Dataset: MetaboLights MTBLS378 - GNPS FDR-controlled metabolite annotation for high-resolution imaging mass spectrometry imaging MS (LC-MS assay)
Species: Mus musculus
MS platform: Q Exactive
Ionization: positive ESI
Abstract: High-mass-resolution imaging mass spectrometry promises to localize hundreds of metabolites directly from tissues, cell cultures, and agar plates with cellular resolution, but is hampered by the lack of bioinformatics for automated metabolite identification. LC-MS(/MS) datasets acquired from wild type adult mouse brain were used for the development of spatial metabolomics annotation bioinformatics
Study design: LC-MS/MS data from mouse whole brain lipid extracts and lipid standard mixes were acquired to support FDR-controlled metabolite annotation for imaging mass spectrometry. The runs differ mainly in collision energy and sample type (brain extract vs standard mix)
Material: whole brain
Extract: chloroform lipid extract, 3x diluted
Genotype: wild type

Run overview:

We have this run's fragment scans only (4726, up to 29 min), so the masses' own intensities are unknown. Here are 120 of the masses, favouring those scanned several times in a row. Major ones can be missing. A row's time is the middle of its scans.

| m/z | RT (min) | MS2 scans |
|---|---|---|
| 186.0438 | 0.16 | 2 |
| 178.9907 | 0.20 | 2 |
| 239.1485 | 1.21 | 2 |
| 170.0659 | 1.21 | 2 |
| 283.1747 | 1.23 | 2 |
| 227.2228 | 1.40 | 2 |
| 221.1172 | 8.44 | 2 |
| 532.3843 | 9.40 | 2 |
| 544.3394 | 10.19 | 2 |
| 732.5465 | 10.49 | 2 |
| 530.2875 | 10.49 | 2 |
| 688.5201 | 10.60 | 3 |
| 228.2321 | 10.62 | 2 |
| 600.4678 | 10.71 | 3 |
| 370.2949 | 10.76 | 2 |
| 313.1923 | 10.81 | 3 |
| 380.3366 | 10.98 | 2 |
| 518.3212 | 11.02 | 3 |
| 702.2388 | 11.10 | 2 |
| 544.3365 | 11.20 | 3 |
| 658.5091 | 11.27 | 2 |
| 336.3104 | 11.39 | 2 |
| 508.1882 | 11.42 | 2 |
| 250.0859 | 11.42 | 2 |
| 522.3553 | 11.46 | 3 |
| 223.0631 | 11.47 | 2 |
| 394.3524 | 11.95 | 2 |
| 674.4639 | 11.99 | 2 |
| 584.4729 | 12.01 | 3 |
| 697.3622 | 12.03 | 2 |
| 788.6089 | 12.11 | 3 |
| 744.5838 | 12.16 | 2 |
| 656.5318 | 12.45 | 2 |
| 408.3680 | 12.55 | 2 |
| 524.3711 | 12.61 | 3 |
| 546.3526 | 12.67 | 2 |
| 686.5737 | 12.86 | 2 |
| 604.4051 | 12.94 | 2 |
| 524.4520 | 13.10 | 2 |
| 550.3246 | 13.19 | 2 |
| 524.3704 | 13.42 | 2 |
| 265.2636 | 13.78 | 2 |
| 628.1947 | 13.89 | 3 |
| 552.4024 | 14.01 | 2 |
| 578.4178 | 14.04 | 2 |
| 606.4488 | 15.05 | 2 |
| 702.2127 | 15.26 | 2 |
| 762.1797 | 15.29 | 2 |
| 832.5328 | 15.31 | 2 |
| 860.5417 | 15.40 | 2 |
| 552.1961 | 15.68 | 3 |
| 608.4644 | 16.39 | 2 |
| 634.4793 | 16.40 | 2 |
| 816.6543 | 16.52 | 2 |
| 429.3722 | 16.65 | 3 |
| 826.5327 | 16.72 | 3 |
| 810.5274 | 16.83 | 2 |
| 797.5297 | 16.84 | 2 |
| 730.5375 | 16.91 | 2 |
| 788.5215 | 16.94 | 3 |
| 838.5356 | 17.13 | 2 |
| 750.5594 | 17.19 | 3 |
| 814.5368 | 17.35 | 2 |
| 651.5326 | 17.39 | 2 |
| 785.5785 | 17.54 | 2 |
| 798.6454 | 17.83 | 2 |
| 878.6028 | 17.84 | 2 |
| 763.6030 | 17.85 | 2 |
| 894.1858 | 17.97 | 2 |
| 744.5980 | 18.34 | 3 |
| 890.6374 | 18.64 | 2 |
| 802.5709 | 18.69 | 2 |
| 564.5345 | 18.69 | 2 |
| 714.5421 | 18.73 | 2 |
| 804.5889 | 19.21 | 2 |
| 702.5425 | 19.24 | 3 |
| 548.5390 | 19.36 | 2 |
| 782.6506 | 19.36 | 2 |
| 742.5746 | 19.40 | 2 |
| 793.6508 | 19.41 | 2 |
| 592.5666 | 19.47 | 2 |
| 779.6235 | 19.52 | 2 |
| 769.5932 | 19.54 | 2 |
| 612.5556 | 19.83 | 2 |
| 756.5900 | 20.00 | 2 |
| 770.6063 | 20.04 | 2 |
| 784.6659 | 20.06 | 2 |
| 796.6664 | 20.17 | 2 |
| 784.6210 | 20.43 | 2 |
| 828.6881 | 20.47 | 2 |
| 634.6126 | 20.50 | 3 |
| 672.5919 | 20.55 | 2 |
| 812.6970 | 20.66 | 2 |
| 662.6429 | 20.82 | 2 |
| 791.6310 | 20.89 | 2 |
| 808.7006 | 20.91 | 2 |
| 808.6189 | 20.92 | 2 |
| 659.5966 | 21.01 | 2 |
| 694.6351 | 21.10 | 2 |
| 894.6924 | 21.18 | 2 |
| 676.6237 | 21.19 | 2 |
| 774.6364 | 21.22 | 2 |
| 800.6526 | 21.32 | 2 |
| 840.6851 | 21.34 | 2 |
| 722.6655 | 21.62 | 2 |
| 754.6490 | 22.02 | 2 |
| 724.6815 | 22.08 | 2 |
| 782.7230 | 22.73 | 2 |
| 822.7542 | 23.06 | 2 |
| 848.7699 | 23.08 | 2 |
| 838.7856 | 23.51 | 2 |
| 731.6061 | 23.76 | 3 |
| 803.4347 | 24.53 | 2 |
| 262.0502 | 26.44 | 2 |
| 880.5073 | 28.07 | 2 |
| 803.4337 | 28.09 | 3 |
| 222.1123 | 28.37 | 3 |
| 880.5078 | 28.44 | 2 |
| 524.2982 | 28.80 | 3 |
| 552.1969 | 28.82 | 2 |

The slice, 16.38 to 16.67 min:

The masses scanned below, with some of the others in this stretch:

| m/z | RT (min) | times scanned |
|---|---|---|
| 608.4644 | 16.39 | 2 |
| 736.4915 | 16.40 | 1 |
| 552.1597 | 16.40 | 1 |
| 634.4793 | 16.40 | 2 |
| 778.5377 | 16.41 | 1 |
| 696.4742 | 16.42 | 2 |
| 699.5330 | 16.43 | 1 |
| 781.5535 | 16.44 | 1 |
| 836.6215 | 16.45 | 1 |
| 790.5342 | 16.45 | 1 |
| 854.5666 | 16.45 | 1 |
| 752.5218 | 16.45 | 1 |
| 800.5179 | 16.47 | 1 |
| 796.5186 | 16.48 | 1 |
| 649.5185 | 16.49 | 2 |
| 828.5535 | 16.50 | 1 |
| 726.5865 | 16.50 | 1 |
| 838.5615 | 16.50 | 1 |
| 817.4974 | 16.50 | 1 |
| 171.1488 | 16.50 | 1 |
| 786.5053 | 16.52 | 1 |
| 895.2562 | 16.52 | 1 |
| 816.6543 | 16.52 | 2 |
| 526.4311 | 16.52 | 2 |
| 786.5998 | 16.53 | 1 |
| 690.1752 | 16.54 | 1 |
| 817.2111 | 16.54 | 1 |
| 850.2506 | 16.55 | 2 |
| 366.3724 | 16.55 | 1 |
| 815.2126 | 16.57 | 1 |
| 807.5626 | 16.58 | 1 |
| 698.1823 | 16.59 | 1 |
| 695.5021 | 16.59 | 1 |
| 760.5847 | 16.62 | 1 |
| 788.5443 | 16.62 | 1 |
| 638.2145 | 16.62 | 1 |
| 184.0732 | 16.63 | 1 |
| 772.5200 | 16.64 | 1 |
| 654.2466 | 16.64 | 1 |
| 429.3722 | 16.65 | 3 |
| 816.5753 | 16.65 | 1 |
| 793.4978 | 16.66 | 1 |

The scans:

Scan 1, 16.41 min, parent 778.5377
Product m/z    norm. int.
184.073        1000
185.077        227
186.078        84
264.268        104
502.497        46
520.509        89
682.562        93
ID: Level 3: PC 36:6 | C44H76NO8P | [M+H]+.
Peaks:
- 520.509 C34H66NO2+
- 502.497 C34H64NO+
- 264.268 C18H34N+

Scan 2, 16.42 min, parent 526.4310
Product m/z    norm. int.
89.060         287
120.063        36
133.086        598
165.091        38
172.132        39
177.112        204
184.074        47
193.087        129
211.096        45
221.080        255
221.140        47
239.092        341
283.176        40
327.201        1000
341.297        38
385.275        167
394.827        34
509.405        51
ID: C27H60NO8+; most likely C27H56O8 as [M+NH4]+. No structure assigned. Confidence 0.91. Likely class: Organooxygen compounds.
Peaks:
- 509.405 C27H57O8+ (NH3 lost)
- 327.201 C14H31O8+
- 283.176 C12H27O7+
- 211.096 C11H15O4+
Candidates for C27H56O8 [M+NH4]+, with the chance of each:
- CCCCCCCCCCCC(C)OCCOCCOCCOCCOCCOCCOCCO (in silico) 7%
- CCCCCCCCCCCCCOCCOCCOCCOCCOCCOCCOCCO 7%
- none of these 86%

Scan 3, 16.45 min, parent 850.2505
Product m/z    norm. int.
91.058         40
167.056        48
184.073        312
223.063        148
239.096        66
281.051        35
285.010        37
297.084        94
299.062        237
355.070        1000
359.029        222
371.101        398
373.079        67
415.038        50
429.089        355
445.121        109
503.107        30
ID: Likely siloxane background ion. Confidence 0.95.

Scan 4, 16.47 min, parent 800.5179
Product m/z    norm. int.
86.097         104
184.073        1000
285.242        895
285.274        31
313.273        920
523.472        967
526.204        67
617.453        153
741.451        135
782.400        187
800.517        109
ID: Appears at about the same time as scan 1, and together they fit one molecule, C44H76NO8P, as [M+H]+ there and [M+Na]+ here. That would make the ion C44H76NNaO8P+.
Peaks:
- 800.517 C44H76NNaO8P+ (precursor)
- 313.273 C19H37O3+
- 285.242 C17H33O3+
- 86.097 C5H12N+

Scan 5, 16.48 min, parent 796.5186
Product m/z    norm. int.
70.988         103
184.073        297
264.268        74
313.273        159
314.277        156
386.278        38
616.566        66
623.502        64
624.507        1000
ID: Ion formula probably C44H76O10P+. The selected precursor is its M+1 isotope peak.

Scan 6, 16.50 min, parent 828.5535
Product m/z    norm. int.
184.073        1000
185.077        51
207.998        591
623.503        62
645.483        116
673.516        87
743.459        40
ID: Level 3: PC 40:9 | C48H78NO8P | [M+H]+.
Peaks:
- 673.516 C38H74O7P+
- 645.483 C36H70O7P+

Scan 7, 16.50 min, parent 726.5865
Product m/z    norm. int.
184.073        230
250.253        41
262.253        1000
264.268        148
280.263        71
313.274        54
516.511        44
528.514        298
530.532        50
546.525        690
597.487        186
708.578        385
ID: C42H80NO8+; most likely C42H79NO8 as [M+H]+. No structure assigned. Confidence 0.95. Likely class: Sphingolipids.
Peaks:
- 708.578 C42H78NO7+ (H2O lost)
- 597.487 C39H65O4+
- 546.525 C36H68NO2+
- 530.532 C36H68NO+
- 528.514 C36H66NO+
- 313.274 C19H37O3+
- 280.263 C18H34NO+
- 264.268 C18H34N+
- 262.253 C18H32N+
- 250.253 C17H32N+

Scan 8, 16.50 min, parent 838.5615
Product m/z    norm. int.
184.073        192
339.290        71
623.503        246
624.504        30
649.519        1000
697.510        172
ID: phosphatidylglycerol (or its isomer BMP); PG 40:7; C46H77O10P; [M+NH4]+. Sum composition; the individual chains are not resolved.
Peaks:
- 339.290 C21H39O3+

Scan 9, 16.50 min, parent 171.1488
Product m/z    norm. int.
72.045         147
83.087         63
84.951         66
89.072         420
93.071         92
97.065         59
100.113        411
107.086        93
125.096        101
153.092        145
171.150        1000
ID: C9H19N2O+; most likely C9H18N2O as [M+H]+. No structure assigned. Confidence 0.94.
Peaks:
- 171.150 C9H19N2O+ (precursor)
- 125.096 C8H13O+ (CH6N2 lost)
- 107.086 C8H11+
- 100.113 C6H14N+ (C3H5NO lost)
- 97.065 C6H9O+ (C3H10N2 lost)
- 93.071 C7H9+
- 89.072 C3H9N2O+ (C6H10 lost)
- 72.045 C3H6NO+ (C6H13N lost)
Candidates for C9H18N2O [M+H]+, with the chance of each:
- 2-amino-N-cyclohexylpropanamide, CC(N)C(=O)NC1CCCCC1 9%
- 3-Cyclohexyl-1,1-dimethylurea, CN(C)C(=O)NC1CCCCC1 5%
- none of these 86%

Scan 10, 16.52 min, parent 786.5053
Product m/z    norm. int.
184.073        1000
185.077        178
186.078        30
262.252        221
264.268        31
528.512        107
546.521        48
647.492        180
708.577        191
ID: Ion formula probably C45H73NO8P+. A better scan would help confirm this. Confidence 0.79.
Peaks:
- 647.492 C42H65NO4+•
- 528.512 C36H66NO+
- 262.252 C18H32N+

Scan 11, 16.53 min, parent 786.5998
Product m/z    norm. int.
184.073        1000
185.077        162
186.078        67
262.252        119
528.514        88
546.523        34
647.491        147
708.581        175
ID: Fragments are those of a phosphatidylcholine. Mass fits PC 36:2, C44H84NO8P, as [M+H]+.
Peaks:
- 528.514 C36H66NO+
- 262.252 C18H32N+

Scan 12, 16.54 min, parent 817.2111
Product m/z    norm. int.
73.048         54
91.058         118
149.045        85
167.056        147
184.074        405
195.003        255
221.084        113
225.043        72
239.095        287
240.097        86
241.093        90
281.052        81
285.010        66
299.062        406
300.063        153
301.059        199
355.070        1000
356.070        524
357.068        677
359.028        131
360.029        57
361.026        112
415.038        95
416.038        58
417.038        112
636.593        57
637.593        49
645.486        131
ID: Likely siloxane background ion. Confidence 0.95.

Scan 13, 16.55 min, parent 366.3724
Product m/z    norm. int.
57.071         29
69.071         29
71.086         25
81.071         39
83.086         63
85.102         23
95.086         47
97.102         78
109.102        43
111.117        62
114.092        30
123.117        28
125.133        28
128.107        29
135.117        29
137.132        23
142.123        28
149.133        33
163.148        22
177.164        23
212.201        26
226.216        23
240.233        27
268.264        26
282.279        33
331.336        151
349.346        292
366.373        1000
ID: A weak lead: FA 24:1 amide, C24H47NO, [M+H]+. Confidence 0.54.
Peaks:
- 366.373 C24H48NO+ (precursor)
- 349.346 C24H45O+ (NH3 lost)
- 331.336 C24H43+ (H2O + NH3 lost)
- 282.279 C18H36NO+ (C6H12 lost)
- 268.264 C17H34NO+ (C7H14 lost)
- 240.233 C15H30NO+
- 226.216 C14H28NO+
- 212.201 C13H26NO+
- 177.164 C13H21+
- 163.148 C12H19+
- 149.133 C11H17+
- 142.123 C8H16NO+
- 137.132 C10H17+
- 135.117 C10H15+
- 128.107 C7H14NO+
- 125.133 C9H17+
- 123.117 C9H15+
- 114.092 C6H12NO+
- 111.117 C8H15+
- 109.102 C8H13+
- 97.102 C7H13+
- 95.086 C7H11+
- 85.102 C6H13+
- 83.086 C6H11+
- 81.071 C6H9+
- 71.086 C5H11+
- 69.071 C5H9+
- 57.071 C4H9+

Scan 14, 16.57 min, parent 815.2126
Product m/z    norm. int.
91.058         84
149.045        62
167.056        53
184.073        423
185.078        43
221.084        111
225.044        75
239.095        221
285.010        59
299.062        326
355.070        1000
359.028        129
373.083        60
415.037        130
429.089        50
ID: Likely siloxane background ion. Confidence 0.95.

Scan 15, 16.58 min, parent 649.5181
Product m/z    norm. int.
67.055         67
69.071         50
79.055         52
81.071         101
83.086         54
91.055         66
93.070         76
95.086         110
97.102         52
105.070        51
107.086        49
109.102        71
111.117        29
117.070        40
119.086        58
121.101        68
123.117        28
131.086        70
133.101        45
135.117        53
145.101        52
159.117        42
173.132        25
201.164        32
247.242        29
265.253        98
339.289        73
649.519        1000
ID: C43H69O4+; most likely C43H70O5 as [M+H-H2O]+. No structure assigned. Confidence 0.87. Likely class: Glycerolipids.
Peaks:
- 649.519 C43H69O4+ (precursor)
- 339.289 C21H39O3+
- 265.253 C18H33O+
- 247.242 C18H31+
- 201.164 C15H21+
- 173.132 C13H17+
- 159.117 C12H15+
- 145.101 C11H13+
- 135.117 C10H15+
- 133.101 C10H13+
- 131.086 C10H11+
- 123.117 C9H15+
- 121.101 C9H13+
- 119.086 C9H11+
- 117.070 C9H9+
- 111.117 C8H15+
- 109.102 C8H13+
- 107.086 C8H11+
- 105.070 C8H9+
- 97.102 C7H13+
- 95.086 C7H11+
- 93.070 C7H9+
- 91.055 C7H7+
- 83.086 C6H11+
- 81.071 C6H9+
- 79.055 C6H7+
- 69.071 C5H9+
- 67.055 C5H7+

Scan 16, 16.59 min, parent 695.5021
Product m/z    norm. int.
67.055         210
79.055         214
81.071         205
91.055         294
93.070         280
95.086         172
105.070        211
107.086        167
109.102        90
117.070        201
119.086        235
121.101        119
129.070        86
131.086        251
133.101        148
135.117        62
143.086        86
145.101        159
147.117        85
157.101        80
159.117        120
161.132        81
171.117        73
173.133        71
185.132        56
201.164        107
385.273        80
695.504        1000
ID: Ion formula probably C47H67O4+.
Peaks:
- 695.504 C47H67O4+ (precursor)
- 385.273 C25H37O3+
- 201.164 C15H21+
- 185.132 C14H17+
- 173.133 C13H17+
- 171.117 C13H15+
- 161.132 C12H17+
- 159.117 C12H15+
- 157.101 C12H13+
- 147.117 C11H15+
- 145.101 C11H13+
- 143.086 C11H11+
- 135.117 C10H15+
- 133.101 C10H13+
- 131.086 C10H11+
- 129.070 C10H9+
- 121.101 C9H13+
- 119.086 C9H11+
- 117.070 C9H9+
- 109.102 C8H13+
- 107.086 C8H11+
- 105.070 C8H9+
- 95.086 C7H11+
- 93.070 C7H9+
- 91.055 C7H7+
- 81.071 C6H9+
- 79.055 C6H7+
- 67.055 C5H7+

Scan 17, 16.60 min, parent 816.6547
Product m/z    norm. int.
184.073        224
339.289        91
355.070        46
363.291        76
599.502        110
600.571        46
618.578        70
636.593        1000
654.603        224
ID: C46H90NO10+; most likely C46H89NO10 as [M+H]+. No structure assigned. Confidence 1.00. Likely class: Sphingolipids.
Peaks:
- 654.603 C40H80NO5+
- 636.593 C40H78NO4+
- 363.291 C23H39O3+
- 339.289 C21H39O3+

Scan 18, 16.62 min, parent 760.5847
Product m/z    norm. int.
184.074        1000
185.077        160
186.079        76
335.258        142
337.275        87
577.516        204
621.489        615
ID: [M+H]+ of PC 34:1, C42H82NO8P (rule-based lipid annotation).
Peaks:
- 337.275 C21H37O3+
- 335.258 C21H35O3+

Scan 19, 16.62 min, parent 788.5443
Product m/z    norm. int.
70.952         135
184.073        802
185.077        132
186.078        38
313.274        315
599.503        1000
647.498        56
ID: Fragments are those of a phosphatidylglycerol (or its isomer BMP). Mass fits PG 36:4, C42H75O10P, as [M+NH4]+.
Peaks:
- 647.498 C36H72O7P+
- 599.503 C39H67O4+
- 313.274 C19H37O3+

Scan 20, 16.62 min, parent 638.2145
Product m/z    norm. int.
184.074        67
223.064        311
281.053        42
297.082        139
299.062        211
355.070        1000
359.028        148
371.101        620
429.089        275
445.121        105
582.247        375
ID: Likely siloxane background ion. Confidence 0.95.

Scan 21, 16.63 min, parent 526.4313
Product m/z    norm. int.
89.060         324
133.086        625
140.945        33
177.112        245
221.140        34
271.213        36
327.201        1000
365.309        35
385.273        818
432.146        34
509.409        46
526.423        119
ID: C27H60NO8+; most likely C27H56O8 as [M+NH4]+. No structure assigned. Confidence 0.92. Likely class: Organooxygen compounds.
Peaks:
- 327.201 C14H31O8+
Candidates for C27H56O8 [M+NH4]+, with the chance of each:
- CCCCCCCCCCCCCOCCOCCOCCOCCOCCOCCOCCO 19%
- CCCCCCCCCCCC(C)OCCOCCOCCOCCOCCOCCOCCO (in silico) 10%
- none of these 71%

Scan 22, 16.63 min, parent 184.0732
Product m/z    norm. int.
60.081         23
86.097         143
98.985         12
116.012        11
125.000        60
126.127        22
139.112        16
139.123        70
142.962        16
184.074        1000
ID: The ion is C5H15NO4P+. Confidence 1.00. Likely class: Organic phosphoric acids and derivatives.
Peaks:
- 125.000 C2H6O4P+ (C3H9N lost)
- 98.985 H4O4P+ (C5H11N lost)
- 86.097 C5H12N+ (H3PO4 lost)
- 60.081 C3H10N+

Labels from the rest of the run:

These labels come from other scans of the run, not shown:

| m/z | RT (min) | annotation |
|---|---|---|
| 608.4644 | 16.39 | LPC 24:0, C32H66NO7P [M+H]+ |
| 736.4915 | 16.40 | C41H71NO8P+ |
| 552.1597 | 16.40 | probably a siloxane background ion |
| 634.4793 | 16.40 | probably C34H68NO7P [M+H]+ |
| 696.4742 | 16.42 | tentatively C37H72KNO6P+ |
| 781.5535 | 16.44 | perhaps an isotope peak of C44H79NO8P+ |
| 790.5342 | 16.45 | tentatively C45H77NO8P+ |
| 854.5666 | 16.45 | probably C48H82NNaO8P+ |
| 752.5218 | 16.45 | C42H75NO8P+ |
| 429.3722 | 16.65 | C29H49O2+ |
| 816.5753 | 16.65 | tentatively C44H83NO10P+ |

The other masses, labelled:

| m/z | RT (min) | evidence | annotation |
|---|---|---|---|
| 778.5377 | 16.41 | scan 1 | PC 36:6, C44H76NO8P [M+H]+ |
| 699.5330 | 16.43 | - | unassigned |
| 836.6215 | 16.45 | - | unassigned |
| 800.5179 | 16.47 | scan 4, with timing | probably [M+Na]+ of the molecule that gives 778.5377 (PC 36:6) |
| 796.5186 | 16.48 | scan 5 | perhaps an isotope peak of C44H76O10P+ |
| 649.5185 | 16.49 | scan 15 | probably C43H70O5 [M+H-H2O]+ |
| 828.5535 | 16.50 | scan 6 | PC 40:9, C48H78NO8P [M+H]+ |
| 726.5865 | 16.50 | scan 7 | probably C42H79NO8 [M+H]+ |
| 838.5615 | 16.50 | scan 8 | PG 40:7 or its isomer BMP, C46H77O10P [M+NH4]+ |
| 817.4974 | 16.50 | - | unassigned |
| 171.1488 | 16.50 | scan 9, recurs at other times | probably C9H18N2O [M+H]+ (perhaps background, or a peak's tail) |
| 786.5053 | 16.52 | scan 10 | tentatively C45H73NO8P+ |
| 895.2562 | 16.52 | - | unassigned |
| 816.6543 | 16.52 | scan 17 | probably C46H89NO10 [M+H]+ |
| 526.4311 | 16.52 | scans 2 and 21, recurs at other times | probably C27H56O8 [M+NH4]+ (perhaps background, or a peak's tail) |
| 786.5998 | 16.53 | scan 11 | PC 36:2, C44H84NO8P [M+H]+ |
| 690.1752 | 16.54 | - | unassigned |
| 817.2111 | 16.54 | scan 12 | probably a siloxane background ion |
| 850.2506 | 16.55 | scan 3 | probably a siloxane background ion |
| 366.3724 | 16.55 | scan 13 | tentatively FA 24:1 amide, C24H47NO [M+H]+, usually a lab contaminant |
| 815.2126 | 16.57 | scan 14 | probably a siloxane background ion |
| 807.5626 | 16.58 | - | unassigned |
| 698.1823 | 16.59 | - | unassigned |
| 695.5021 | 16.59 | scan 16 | tentatively C47H67O4+ |
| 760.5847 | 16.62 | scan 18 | PC 34:1, C42H82NO8P [M+H]+ |
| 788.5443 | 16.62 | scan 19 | PG 36:4 or its isomer BMP, C42H75O10P [M+NH4]+ |
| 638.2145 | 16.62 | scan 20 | probably a siloxane background ion |
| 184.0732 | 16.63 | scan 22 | C5H15NO4P+ |
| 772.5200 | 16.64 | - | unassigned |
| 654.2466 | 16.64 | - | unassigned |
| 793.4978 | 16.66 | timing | probably [M+Na]+ of the molecule that gives 788.5443 (PG 36:4 or its isomer BMP) |

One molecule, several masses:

- At 16.41 min, 2 masses probably come from one molecule, PC 36:6 (C44H76NO8P): 778.5377 [M+H]+ and 800.5179 [M+Na]+.
- At 16.62 min, 2 masses probably come from one molecule, PG 36:4 or its isomer BMP (C42H75O10P): 788.5443 [M+NH4]+ and 793.4978 [M+Na]+.